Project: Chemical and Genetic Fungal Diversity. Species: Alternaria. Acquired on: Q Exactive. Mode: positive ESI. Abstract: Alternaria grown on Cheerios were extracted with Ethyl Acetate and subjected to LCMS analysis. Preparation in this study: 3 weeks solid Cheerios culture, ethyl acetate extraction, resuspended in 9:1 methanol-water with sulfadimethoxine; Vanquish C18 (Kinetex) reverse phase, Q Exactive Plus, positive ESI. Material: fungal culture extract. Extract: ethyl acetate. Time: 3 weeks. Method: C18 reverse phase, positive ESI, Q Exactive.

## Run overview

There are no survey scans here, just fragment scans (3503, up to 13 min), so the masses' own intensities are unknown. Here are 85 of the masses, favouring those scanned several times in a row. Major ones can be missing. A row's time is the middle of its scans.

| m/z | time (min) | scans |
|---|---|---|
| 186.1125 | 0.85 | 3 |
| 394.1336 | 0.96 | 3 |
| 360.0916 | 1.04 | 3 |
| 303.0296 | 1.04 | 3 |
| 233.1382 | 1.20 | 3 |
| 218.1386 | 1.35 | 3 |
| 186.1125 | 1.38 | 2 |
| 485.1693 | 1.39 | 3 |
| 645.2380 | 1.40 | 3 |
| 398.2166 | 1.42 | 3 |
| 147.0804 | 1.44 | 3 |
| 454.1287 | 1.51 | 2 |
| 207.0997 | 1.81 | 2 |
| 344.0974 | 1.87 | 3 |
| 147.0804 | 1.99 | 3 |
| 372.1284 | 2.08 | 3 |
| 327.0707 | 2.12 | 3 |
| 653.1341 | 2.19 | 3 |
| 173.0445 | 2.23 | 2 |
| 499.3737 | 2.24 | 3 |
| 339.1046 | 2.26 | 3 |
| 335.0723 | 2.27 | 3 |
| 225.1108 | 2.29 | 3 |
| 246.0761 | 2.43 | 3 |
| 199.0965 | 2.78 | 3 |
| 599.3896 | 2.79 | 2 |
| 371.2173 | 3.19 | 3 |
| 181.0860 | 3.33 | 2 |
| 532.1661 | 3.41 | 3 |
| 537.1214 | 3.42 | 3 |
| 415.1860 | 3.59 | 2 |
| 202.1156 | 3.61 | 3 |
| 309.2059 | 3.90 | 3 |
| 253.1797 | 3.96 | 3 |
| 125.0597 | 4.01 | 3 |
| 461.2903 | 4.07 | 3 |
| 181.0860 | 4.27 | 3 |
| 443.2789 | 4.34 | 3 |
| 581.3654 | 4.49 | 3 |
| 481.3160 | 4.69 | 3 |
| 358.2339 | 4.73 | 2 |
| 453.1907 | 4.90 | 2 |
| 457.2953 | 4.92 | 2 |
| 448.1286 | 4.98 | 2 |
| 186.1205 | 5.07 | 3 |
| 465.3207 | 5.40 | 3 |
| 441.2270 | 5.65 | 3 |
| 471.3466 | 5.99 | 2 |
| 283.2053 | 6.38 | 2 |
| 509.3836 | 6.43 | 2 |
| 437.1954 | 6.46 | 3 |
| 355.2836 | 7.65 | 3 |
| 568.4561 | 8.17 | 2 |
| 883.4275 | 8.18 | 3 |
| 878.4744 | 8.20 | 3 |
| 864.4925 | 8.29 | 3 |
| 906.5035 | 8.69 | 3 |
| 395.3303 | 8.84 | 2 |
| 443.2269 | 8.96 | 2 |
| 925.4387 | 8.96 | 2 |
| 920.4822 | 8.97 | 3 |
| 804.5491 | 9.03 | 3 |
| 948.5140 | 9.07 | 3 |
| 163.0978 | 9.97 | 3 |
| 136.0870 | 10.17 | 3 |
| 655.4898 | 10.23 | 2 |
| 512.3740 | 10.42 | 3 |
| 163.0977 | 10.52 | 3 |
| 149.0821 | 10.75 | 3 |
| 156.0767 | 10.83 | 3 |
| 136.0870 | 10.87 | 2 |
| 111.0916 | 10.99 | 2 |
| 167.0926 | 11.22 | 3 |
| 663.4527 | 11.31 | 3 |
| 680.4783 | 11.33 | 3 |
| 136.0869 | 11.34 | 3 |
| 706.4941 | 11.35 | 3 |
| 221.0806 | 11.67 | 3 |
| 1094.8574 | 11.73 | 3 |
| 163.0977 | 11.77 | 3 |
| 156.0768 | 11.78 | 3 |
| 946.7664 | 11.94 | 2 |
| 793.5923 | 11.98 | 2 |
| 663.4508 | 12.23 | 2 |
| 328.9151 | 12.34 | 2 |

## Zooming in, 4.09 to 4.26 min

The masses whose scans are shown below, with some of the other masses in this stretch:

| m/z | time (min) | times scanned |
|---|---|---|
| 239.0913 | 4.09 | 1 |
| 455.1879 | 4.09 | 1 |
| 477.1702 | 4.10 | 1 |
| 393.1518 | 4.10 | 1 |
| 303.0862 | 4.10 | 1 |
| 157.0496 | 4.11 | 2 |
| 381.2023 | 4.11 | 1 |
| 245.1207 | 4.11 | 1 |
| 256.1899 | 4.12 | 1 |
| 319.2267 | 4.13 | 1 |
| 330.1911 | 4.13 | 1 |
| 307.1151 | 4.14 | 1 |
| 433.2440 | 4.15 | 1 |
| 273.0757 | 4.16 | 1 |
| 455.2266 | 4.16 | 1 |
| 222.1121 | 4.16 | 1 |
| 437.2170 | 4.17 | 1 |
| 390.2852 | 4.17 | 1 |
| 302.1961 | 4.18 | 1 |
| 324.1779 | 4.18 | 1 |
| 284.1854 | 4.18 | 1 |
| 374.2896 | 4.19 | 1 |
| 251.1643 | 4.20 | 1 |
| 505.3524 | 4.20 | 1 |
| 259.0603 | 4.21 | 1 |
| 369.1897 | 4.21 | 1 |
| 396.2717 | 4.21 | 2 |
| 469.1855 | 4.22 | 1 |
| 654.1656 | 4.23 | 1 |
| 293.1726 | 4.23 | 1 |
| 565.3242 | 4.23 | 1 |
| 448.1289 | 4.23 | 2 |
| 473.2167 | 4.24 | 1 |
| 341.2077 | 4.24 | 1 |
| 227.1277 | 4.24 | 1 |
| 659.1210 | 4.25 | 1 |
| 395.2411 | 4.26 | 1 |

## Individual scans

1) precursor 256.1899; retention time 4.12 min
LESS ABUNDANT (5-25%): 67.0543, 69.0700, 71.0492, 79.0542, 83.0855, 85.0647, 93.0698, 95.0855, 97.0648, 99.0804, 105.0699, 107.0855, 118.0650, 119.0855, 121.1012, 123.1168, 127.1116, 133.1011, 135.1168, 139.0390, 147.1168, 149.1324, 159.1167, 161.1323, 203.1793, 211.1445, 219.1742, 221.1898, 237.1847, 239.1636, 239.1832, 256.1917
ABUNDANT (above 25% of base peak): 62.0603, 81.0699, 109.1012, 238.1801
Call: Ion formula probably C14H26NO3+.
Fragment ions:
256.1917 = precursor
239.1636 = C14H23O3+ (loss of NH3)
238.1801 = C14H24NO2+ (loss of H2O)
161.1323 = C12H17+
159.1167 = C12H15+
149.1324 = C11H17+
147.1168 = C11H15+
139.0390 = C7H7O3+
135.1168 = C10H15+
133.1011 = C10H13+
127.1116 = C8H15O+
123.1168 = C9H15+
119.0855 = C9H11+
118.0650 = C8H8N+
109.1012 = C8H13+
107.0855 = C8H11+
105.0699 = C8H9+
99.0804 = C6H11O+
97.0648 = C6H9O+
95.0855 = C7H11+
93.0698 = C7H9+
85.0647 = C5H9O+
83.0855 = C6H11+
81.0699 = C6H9+
79.0542 = C6H7+
71.0492 = C4H7O+
69.0700 = C5H9+
67.0543 = C5H7+
62.0603 = C2H8NO+

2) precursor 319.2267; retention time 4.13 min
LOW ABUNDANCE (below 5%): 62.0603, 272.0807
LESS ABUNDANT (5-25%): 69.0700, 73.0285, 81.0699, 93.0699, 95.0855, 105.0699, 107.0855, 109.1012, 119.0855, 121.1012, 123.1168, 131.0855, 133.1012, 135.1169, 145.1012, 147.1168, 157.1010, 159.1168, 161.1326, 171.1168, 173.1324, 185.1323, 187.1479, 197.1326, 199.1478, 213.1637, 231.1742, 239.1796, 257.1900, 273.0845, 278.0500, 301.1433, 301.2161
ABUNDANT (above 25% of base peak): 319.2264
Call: Composition C20H31O3+; not identified further.
Fragment ions:
319.2264 = precursor
301.2161 = C20H29O2+ (loss of H2O)
257.1900 = C18H25O+ (loss of C2H6O2)
239.1796 = C18H23+
231.1742 = C16H23O+ (loss of C4H8O2)
213.1637 = C16H21+
199.1478 = C15H19+
187.1479 = C14H19+
185.1323 = C14H17+
173.1324 = C13H17+
171.1168 = C13H15+
161.1326 = C12H17+
159.1168 = C12H15+
157.1010 = C12H13+
147.1168 = C11H15+
145.1012 = C11H13+
135.1169 = C10H15+
133.1012 = C10H13+
131.0855 = C10H11+
123.1168 = C9H15+
119.0855 = C9H11+
109.1012 = C8H13+
107.0855 = C8H11+
105.0699 = C8H9+
95.0855 = C7H11+
93.0699 = C7H9+
81.0699 = C6H9+
73.0285 = C3H5O2+
69.0700 = C5H9+

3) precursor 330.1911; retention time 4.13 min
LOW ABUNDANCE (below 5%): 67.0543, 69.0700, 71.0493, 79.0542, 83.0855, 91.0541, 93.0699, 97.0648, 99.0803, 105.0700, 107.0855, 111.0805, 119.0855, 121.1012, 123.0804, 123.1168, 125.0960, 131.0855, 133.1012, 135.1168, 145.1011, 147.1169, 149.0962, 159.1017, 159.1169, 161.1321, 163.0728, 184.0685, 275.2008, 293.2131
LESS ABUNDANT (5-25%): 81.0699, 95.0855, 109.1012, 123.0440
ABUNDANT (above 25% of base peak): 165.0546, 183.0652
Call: Ion formula probably C16H28NO6+.
Fragment ions:
183.0652 = C9H11O4+
165.0546 = C9H9O3+
123.0440 = C7H7O2+
109.1012 = C8H13+
107.0855 = C8H11+
95.0855 = C7H11+
81.0699 = C6H9+

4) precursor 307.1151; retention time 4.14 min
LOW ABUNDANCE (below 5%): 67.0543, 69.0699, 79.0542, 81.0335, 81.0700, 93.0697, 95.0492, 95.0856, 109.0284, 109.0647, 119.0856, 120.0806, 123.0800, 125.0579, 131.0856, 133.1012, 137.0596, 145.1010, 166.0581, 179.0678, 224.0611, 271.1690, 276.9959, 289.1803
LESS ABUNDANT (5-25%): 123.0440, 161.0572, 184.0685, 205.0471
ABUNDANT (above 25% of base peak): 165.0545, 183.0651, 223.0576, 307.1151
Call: Composition C14H20NaO6+; not identified further.
Fragment ions:
307.1151 = precursor
223.0576 = C9H12NaO5+ (loss of C5H8O)
205.0471 = C9H10NaO4+
183.0651 = C9H11O4+
165.0545 = C9H9O3+
161.0572 = C8H10NaO2+
123.0440 = C7H7O2+

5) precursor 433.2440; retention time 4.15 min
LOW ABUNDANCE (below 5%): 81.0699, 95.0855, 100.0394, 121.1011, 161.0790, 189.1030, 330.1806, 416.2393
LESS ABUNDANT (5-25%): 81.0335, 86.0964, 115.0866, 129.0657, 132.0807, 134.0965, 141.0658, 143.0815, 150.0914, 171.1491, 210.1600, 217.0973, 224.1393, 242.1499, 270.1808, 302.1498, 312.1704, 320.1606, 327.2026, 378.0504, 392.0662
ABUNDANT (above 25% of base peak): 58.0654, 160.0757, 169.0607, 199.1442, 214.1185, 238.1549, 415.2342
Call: [M+H]+ of C22H32N4O5; a weak lead is CC(C)CC1NC(=O)C(C)N(C)C(=O)CNC(=O)C(C(O)c2ccccc2)N(C)C1=O or something close to it.
Fragment ions:
415.2342 = C22H31N4O4+ (loss of H2O)
330.1806 = C18H24N3O3+
327.2026 = C15H27N4O4+
320.1606 = C16H22N3O4+
312.1704 = C18H22N3O2+
302.1498 = C16H20N3O3+
270.1808 = C13H24N3O3+
242.1499 = C11H20N3O3+
238.1549 = C12H20N3O2+
224.1393 = C11H18N3O2+
217.0973 = C12H13N2O2+
214.1185 = C9H16N3O3+
210.1600 = C11H20N3O+
199.1442 = C10H19N2O2+
189.1030 = C11H13N2O+
171.1491 = C9H19N2O+
169.0607 = C7H9N2O3+
160.0757 = C10H10NO+
150.0914 = C9H12NO+
143.0815 = C6H11N2O2+
141.0658 = C6H9N2O2+
134.0965 = C9H12N+
132.0807 = C9H10N+
129.0657 = C5H9N2O2+
115.0866 = C5H11N2O+
95.0855 = C7H11+
86.0964 = C5H12N+
81.0699 = C6H9+
81.0335 = C5H5O+
58.0654 = C3H8N+

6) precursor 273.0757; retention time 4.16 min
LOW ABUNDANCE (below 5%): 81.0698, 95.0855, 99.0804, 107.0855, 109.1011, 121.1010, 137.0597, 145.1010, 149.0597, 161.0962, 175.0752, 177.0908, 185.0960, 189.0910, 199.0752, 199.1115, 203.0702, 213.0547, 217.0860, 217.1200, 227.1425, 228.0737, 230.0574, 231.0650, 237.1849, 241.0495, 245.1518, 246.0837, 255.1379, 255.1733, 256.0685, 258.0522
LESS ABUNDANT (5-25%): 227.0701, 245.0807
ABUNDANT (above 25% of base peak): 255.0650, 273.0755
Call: Composition C15H13O5+; not identified further.
Fragment ions:
273.0755 = precursor
255.0650 = C15H11O4+ (loss of H2O)
245.0807 = C14H13O4+ (loss of CO)
231.0650 = C13H11O4+ (loss of C2H2O)
227.0701 = C14H11O3+ (loss of CH2O2)
217.0860 = C13H13O3+ (loss of C2O2)
203.0702 = C12H11O3+ (loss of C3H2O2)
199.0752 = C13H11O2+ (loss of C2H2O3)
137.0597 = C8H9O2+

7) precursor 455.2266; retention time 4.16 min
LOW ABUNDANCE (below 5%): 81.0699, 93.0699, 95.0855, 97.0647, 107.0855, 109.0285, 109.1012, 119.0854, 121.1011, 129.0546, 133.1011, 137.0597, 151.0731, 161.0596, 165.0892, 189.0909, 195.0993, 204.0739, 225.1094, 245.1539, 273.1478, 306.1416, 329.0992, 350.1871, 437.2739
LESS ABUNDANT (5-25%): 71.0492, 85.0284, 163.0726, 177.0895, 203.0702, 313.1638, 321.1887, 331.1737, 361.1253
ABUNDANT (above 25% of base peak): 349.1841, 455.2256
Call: Appears at about the same time as scan 5, and the two masses fit one molecule, C22H32N4O5, as [M+H]+ there and [M+Na]+ here. That would make the ion C22H32N4NaO5+.
Ranked candidates for C22H32N4O5 [M+Na]+:
CC(C)CC1NC(=O)C(C)N(C)C(=O)CNC(=O)C(C(O)c2ccccc2)N(C)C1=O, p=0.37
something else, p=0.63
Fragment ions:
455.2256 = precursor
349.1841 = C15H26N4NaO4+
331.1737 = C15H24N4NaO3+
321.1887 = C14H26N4NaO3+
313.1638 = C15H22N4NaO2+
306.1416 = C13H21N3NaO4+
273.1478 = C17H21O3+
245.1539 = C16H21O2+
225.1094 = C10H18NaO4+
203.0702 = C12H11O3+
195.0993 = C9H16NaO3+
189.0909 = C12H13O2+
165.0892 = C8H14NaO2+
163.0726 = C8H12NaO2+
161.0596 = C10H9O2+
151.0731 = C7H12NaO2+
137.0597 = C8H9O2+
133.1011 = C10H13+
129.0546 = C6H9O3+
119.0854 = C9H11+
109.1012 = C8H13+
109.0285 = C6H5O2+
107.0855 = C8H11+
97.0647 = C6H9O+
95.0855 = C7H11+
93.0699 = C7H9+
85.0284 = C4H5O2+
81.0699 = C6H9+
71.0492 = C4H7O+

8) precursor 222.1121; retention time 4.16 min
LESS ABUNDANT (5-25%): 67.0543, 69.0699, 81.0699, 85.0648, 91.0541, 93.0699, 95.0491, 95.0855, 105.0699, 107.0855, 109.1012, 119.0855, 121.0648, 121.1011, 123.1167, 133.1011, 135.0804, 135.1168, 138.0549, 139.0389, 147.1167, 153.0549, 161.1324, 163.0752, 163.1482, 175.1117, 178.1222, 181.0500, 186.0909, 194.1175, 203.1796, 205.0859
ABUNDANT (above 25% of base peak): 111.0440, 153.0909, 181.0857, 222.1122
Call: Composition C12H16NO3+; not identified further.
Fragment ions:
222.1122 = precursor
205.0859 = C12H13O3+ (loss of NH3)
194.1175 = C11H16NO2+ (loss of CO)
186.0909 = C12H12NO+ (loss of 2 H2O)
181.0857 = C10H13O3+ (loss of C2H3N)
178.1222 = C11H16NO+ (loss of CO2)
163.0752 = C10H11O2+ (loss of C2H5NO)
153.0909 = C9H13O2+ (loss of C3H3NO)
153.0549 = C8H9O3+ (loss of C4H7N)
147.1167 = C11H15+ (loss of CHNO3)
139.0389 = C7H7O3+ (loss of C5H9N)
138.0549 = C7H8NO2+ (loss of C5H8O)
135.1168 = C10H15+ (loss of C2HNO3)
135.0804 = C9H11O+ (loss of C3H5NO2)
133.1011 = C10H13+ (loss of C2H3NO3)
123.1167 = C9H15+ (loss of C3HNO3)
121.0648 = C8H9O+
119.0855 = C9H11+
111.0440 = C6H7O2+
109.1012 = C8H13+
107.0855 = C8H11+
105.0699 = C8H9+
95.0855 = C7H11+
95.0491 = C6H7O+
93.0699 = C7H9+
91.0541 = C7H7+
85.0648 = C5H9O+
81.0699 = C6H9+
69.0699 = C5H9+
67.0543 = C5H7+

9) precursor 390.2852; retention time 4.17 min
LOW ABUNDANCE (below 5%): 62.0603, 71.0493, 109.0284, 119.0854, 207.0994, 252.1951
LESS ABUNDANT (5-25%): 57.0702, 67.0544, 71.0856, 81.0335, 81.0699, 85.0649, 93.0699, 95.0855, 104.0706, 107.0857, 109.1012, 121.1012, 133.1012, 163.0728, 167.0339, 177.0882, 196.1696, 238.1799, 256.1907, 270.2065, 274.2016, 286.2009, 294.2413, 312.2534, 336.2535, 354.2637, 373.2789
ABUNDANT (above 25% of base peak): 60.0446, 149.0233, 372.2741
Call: Ion formula probably C20H40NO6+.
Ranked candidates for C20H39NO6 [M+H]+:
sphingofungin B, CCCCCCC(O)CCCCCCC=CC(O)C(O)C(O)C(N)C(=O)O, p=0.14
something else, p=0.86
Fragment ions:
372.2741 = C20H38NO5+ (loss of H2O)
354.2637 = C20H36NO4+ (loss of 2 H2O)
336.2535 = C20H34NO3+ (loss of 3 H2O)
312.2534 = C18H34NO3+ (loss of C2H6O3)
286.2009 = C15H28NO4+
274.2016 = C14H28NO4+
270.2065 = C15H28NO3+
256.1907 = C14H26NO3+
196.1696 = C12H22NO+
167.0339 = C8H7O4+
149.0233 = C8H5O3+
133.1012 = C10H13+
119.0854 = C9H11+
109.1012 = C8H13+
109.0284 = C6H5O2+
107.0857 = C8H11+
104.0706 = C4H10NO2+
95.0855 = C7H11+
93.0699 = C7H9+
85.0649 = C5H9O+
81.0699 = C6H9+
81.0335 = C5H5O+
71.0856 = C5H11+
71.0493 = C4H7O+
67.0544 = C5H7+
62.0603 = C2H8NO+
60.0446 = C2H6NO+
57.0702 = C4H9+

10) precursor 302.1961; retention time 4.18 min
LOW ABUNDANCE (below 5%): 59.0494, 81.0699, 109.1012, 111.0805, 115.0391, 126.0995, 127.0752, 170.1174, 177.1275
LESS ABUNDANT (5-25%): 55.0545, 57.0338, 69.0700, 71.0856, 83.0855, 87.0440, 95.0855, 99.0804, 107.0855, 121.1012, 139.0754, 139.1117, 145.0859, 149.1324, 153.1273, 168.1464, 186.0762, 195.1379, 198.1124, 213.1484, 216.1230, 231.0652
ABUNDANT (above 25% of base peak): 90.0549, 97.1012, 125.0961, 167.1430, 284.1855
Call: C15H28NO5+; most likely C15H27NO5 as [M+H]+. No structure assigned. Class: Carboxylic acids and derivatives.
Fragment ions:
284.1855 = C15H26NO4+ (loss of H2O)
216.1230 = C10H18NO4+ (loss of C5H10O)
213.1484 = C12H21O3+ (loss of C3H7NO2)
198.1124 = C10H16NO3+
195.1379 = C12H19O2+
186.0762 = C8H12NO4+
177.1275 = C12H17O+
170.1174 = C9H16NO2+
167.1430 = C11H19O+
153.1273 = C10H17O+
149.1324 = C11H17+
145.0859 = C7H13O3+
139.1117 = C9H15O+
139.0754 = C8H11O2+
127.0752 = C7H11O2+
125.0961 = C8H13O+
111.0805 = C7H11O+
109.1012 = C8H13+
107.0855 = C8H11+
99.0804 = C6H11O+
97.1012 = C7H13+
95.0855 = C7H11+
90.0549 = C3H8NO2+
87.0440 = C4H7O2+
83.0855 = C6H11+
71.0856 = C5H11+
69.0700 = C5H9+
59.0494 = C3H7O+
57.0338 = C3H5O+
55.0545 = C4H7+

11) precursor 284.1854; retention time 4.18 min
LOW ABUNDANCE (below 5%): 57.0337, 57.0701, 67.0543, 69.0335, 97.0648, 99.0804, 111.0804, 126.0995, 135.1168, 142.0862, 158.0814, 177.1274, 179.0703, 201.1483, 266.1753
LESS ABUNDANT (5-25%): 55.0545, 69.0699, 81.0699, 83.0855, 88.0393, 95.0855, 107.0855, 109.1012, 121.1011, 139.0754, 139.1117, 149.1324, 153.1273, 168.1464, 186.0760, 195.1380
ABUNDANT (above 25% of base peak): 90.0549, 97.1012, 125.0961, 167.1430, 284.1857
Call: Elutes with scan 10, and together they fit one molecule, C15H27NO5, as [M+H]+ there and [M+H-H2O]+ here. The ion is then C15H26NO4+.
Fragment ions:
284.1857 = precursor
266.1753 = C15H24NO3+ (loss of H2O)
195.1380 = C12H19O2+ (loss of C3H7NO2)
186.0760 = C8H12NO4+ (loss of C7H14)
177.1274 = C12H17O+
167.1430 = C11H19O+
153.1273 = C10H17O+
149.1324 = C11H17+
139.1117 = C9H15O+
139.0754 = C8H11O2+
125.0961 = C8H13O+
109.1012 = C8H13+
107.0855 = C8H11+
97.1012 = C7H13+
95.0855 = C7H11+
90.0549 = C3H8NO2+
88.0393 = C3H6NO2+
83.0855 = C6H11+
81.0699 = C6H9+
69.0699 = C5H9+
55.0545 = C4H7+

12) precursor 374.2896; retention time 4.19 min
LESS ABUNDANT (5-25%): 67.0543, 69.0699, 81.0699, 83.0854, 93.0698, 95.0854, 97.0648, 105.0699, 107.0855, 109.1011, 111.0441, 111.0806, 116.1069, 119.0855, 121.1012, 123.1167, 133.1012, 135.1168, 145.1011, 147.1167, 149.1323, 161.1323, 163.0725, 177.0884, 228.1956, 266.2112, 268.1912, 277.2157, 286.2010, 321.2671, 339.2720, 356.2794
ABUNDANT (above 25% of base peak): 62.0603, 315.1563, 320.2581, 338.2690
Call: C20H40NO5+; most likely C20H39NO5 as [M+H]+. No structure assigned.
Fragment ions:
356.2794 = C20H38NO4+ (loss of H2O)
338.2690 = C20H36NO3+ (loss of 2 H2O)
320.2581 = C20H34NO2+ (loss of 3 H2O)
286.2010 = C15H28NO4+ (loss of C5H12O)
277.2157 = C18H29O2+
228.1956 = C13H26NO2+
161.1323 = C12H17+
149.1323 = C11H17+
147.1167 = C11H15+
145.1011 = C11H13+
135.1168 = C10H15+
133.1012 = C10H13+
123.1167 = C9H15+
119.0855 = C9H11+
116.1069 = C6H14NO+
111.0806 = C7H11O+
111.0441 = C6H7O2+
109.1011 = C8H13+
107.0855 = C8H11+
105.0699 = C8H9+
97.0648 = C6H9O+
95.0854 = C7H11+
93.0698 = C7H9+
83.0854 = C6H11+
81.0699 = C6H9+
69.0699 = C5H9+
67.0543 = C5H7+
62.0603 = C2H8NO+

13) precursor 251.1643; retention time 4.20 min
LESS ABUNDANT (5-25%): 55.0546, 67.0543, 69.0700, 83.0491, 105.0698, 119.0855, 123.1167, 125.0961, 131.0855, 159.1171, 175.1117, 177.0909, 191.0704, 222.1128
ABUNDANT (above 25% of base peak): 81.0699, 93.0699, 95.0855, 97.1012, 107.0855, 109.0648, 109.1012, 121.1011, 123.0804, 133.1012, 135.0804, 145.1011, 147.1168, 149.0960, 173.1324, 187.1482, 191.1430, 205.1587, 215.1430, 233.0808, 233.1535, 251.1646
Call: Composition C15H23O3+; not identified further.
Fragment ions:
251.1646 = precursor
233.1535 = C15H21O2+ (loss of H2O)
215.1430 = C15H19O+ (loss of 2 H2O)
205.1587 = C14H21O+ (loss of CH2O2)
191.1430 = C13H19O+ (loss of C2H4O2)
187.1482 = C14H19+ (loss of CH2O2 + H2O)
177.0909 = C11H13O2+ (loss of C4H10O)
175.1117 = C12H15O+ (loss of C3H8O2)
173.1324 = C13H17+ (loss of C2H6O3)
159.1171 = C12H15+ (loss of C3H8O3)
149.0960 = C10H13O+
147.1168 = C11H15+
145.1011 = C11H13+
135.0804 = C9H11O+
133.1012 = C10H13+
131.0855 = C10H11+
125.0961 = C8H13O+
123.1167 = C9H15+
123.0804 = C8H11O+
119.0855 = C9H11+
109.1012 = C8H13+
109.0648 = C7H9O+
107.0855 = C8H11+
105.0698 = C8H9+
97.1012 = C7H13+
95.0855 = C7H11+
93.0699 = C7H9+
83.0491 = C5H7O+
81.0699 = C6H9+
69.0700 = C5H9+
67.0543 = C5H7+
55.0546 = C4H7+

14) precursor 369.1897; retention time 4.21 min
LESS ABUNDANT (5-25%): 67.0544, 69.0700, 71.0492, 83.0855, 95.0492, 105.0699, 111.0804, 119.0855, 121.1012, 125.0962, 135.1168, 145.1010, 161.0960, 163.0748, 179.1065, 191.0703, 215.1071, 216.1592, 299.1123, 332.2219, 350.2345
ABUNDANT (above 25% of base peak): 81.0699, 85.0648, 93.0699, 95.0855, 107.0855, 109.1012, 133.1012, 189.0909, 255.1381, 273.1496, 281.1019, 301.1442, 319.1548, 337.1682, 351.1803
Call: Ion formula probably C19H29O7+. This ion alone may not settle the call.
Fragment ions:
351.1803 = C19H27O6+ (loss of H2O)
319.1548 = C18H23O5+
301.1442 = C18H21O4+
299.1123 = C14H19O7+ (loss of C5H10)
281.1019 = C14H17O6+ (loss of C5H12O)
255.1381 = C17H19O2+
191.0703 = C11H11O3+
189.0909 = C12H13O2+
179.1065 = C11H15O2+
163.0748 = C10H11O2+
161.0960 = C11H13O+
145.1010 = C11H13+
135.1168 = C10H15+
133.1012 = C10H13+
125.0962 = C8H13O+
119.0855 = C9H11+
111.0804 = C7H11O+
109.1012 = C8H13+
107.0855 = C8H11+
105.0699 = C8H9+
95.0855 = C7H11+
95.0492 = C6H7O+
93.0699 = C7H9+
85.0648 = C5H9O+
83.0855 = C6H11+
81.0699 = C6H9+
71.0492 = C4H7O+
69.0700 = C5H9+
67.0544 = C5H7+

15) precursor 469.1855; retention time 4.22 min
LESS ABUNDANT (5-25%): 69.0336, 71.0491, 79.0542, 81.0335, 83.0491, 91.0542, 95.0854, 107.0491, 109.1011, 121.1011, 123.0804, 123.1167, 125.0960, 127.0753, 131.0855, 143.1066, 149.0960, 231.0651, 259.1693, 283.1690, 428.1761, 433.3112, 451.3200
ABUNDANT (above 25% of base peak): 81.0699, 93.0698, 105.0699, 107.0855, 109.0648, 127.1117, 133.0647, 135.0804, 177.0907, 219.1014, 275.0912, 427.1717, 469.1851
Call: Composition C26H29O8+; not identified further.
Fragment ions:
469.1851 = precursor
283.1690 = C19H23O2+
275.0912 = C15H15O5+
259.1693 = C17H23O2+
231.0651 = C13H11O4+
219.1014 = C13H15O3+
177.0907 = C11H13O2+
149.0960 = C10H13O+
143.1066 = C8H15O2+
135.0804 = C9H11O+
133.0647 = C9H9O+
131.0855 = C10H11+
127.1117 = C8H15O+
127.0753 = C7H11O2+
125.0960 = C8H13O+
123.1167 = C9H15+
123.0804 = C8H11O+
109.1011 = C8H13+
109.0648 = C7H9O+
107.0855 = C8H11+
107.0491 = C7H7O+
105.0699 = C8H9+
95.0854 = C7H11+
93.0698 = C7H9+
91.0542 = C7H7+
83.0491 = C5H7O+
81.0699 = C6H9+
81.0335 = C5H5O+
79.0542 = C6H7+
71.0491 = C4H7O+
69.0336 = C4H5O+

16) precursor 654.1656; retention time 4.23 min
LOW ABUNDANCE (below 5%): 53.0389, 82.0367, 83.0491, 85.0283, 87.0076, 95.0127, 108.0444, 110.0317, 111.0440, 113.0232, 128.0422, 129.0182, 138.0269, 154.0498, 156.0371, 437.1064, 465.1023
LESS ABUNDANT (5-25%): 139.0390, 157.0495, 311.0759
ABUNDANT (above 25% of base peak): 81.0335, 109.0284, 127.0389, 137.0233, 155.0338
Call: Ion formula probably C28H32NO17+.
Fragment ions:
311.0759 = C14H15O8+
157.0495 = C7H9O4+
155.0338 = C7H7O4+
139.0390 = C7H7O3+
137.0233 = C7H5O3+
127.0389 = C6H7O3+
109.0284 = C6H5O2+
81.0335 = C5H5O+

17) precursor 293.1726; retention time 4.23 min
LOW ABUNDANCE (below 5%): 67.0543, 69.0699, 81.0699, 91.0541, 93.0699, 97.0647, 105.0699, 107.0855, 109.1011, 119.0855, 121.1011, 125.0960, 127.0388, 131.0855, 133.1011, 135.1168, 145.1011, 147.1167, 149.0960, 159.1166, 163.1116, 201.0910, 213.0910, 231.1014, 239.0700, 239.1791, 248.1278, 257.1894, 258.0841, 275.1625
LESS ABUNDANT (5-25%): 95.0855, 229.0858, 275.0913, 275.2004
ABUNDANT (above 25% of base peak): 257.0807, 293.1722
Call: C15H26NaO4+; most likely C15H26O4 as [M+Na]+. No structure assigned.

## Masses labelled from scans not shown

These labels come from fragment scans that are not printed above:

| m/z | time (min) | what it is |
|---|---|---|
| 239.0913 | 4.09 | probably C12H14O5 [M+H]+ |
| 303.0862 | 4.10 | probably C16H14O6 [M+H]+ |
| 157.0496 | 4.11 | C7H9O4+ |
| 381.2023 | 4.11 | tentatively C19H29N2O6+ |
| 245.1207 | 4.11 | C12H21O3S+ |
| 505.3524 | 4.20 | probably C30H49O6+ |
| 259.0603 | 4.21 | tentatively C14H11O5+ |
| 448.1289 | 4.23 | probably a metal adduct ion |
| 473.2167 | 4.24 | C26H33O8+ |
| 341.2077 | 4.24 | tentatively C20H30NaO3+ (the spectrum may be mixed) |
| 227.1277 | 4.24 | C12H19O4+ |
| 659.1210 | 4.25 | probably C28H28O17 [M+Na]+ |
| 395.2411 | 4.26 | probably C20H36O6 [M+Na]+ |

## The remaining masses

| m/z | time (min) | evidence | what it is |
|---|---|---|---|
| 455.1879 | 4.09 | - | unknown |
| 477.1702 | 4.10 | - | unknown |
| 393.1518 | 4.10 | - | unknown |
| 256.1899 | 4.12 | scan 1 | tentatively C14H26NO3+ |
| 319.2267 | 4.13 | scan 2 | C20H31O3+ |
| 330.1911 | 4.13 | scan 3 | tentatively C16H28NO6+ |
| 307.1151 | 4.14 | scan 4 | C14H20NaO6+ |
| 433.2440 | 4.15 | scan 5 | tentatively CC(C)CC1NC(=O)C(C)N(C)C(=O)CNC(=O)C(C(O)c2ccccc2)N(C)C1=O or an isomer, C22H32N4O5 [M+H]+ |
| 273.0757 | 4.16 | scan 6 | C15H13O5+ |
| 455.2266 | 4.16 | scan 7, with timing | probably [M+Na]+ of the molecule that gives 433.2440 (C22H32N4O5) |
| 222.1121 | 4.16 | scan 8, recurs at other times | C12H16NO3+ (perhaps background, or a peak's tail) |
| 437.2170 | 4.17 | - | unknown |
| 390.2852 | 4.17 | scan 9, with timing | probably [M+NH4]+ of the molecule that gives 395.2411 (C20H36O6) |
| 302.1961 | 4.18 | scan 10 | probably C15H27NO5 [M+H]+ |
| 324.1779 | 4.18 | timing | probably [M+Na]+ of the molecule that gives 302.1961 (C15H27NO5) |
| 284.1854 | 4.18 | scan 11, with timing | probably [M+H-H2O]+ of the molecule that gives 302.1961 (C15H27NO5) |
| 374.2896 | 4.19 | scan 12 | probably C20H39NO5 [M+H]+ |
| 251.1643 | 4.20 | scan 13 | C15H23O3+ |
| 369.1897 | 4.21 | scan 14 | tentatively C19H29O7+ |
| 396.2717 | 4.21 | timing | probably [M+Na]+ of the molecule that gives 374.2896 (C20H39NO5) |
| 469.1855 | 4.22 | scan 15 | C26H29O8+ |
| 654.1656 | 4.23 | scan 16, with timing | probably [M+NH4]+ of the molecule that gives 659.1210 (C28H28O17) |
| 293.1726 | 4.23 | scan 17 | probably C15H26O4 [M+Na]+ |
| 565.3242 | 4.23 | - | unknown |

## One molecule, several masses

- At 4.15 min, 2 masses probably come from one molecule, tentatively CC(C)CC1NC(=O)C(C)N(C)C(=O)CNC(=O)C(C(O)c2ccccc2)N(C)C1=O or an isomer (C22H32N4O5): 433.2440 [M+H]+ and 455.2266 [M+Na]+.
- At 4.18 min, 3 masses probably come from one molecule, C15H27NO5: 302.1961 [M+H]+, 324.1779 [M+Na]+ and 284.1854 [M+H-H2O]+.
- At 4.19 min, 2 masses probably come from one molecule, C20H39NO5: 374.2896 [M+H]+ and 396.2717 [M+Na]+.
- At 4.25 min, 2 masses probably come from one molecule, C28H28O17: 659.1210 [M+Na]+ and 654.1656 [M+NH4]+.
- At 4.26 min, 2 masses probably come from one molecule, C20H36O6: 395.2411 [M+Na]+ and 390.2852 [M+NH4]+.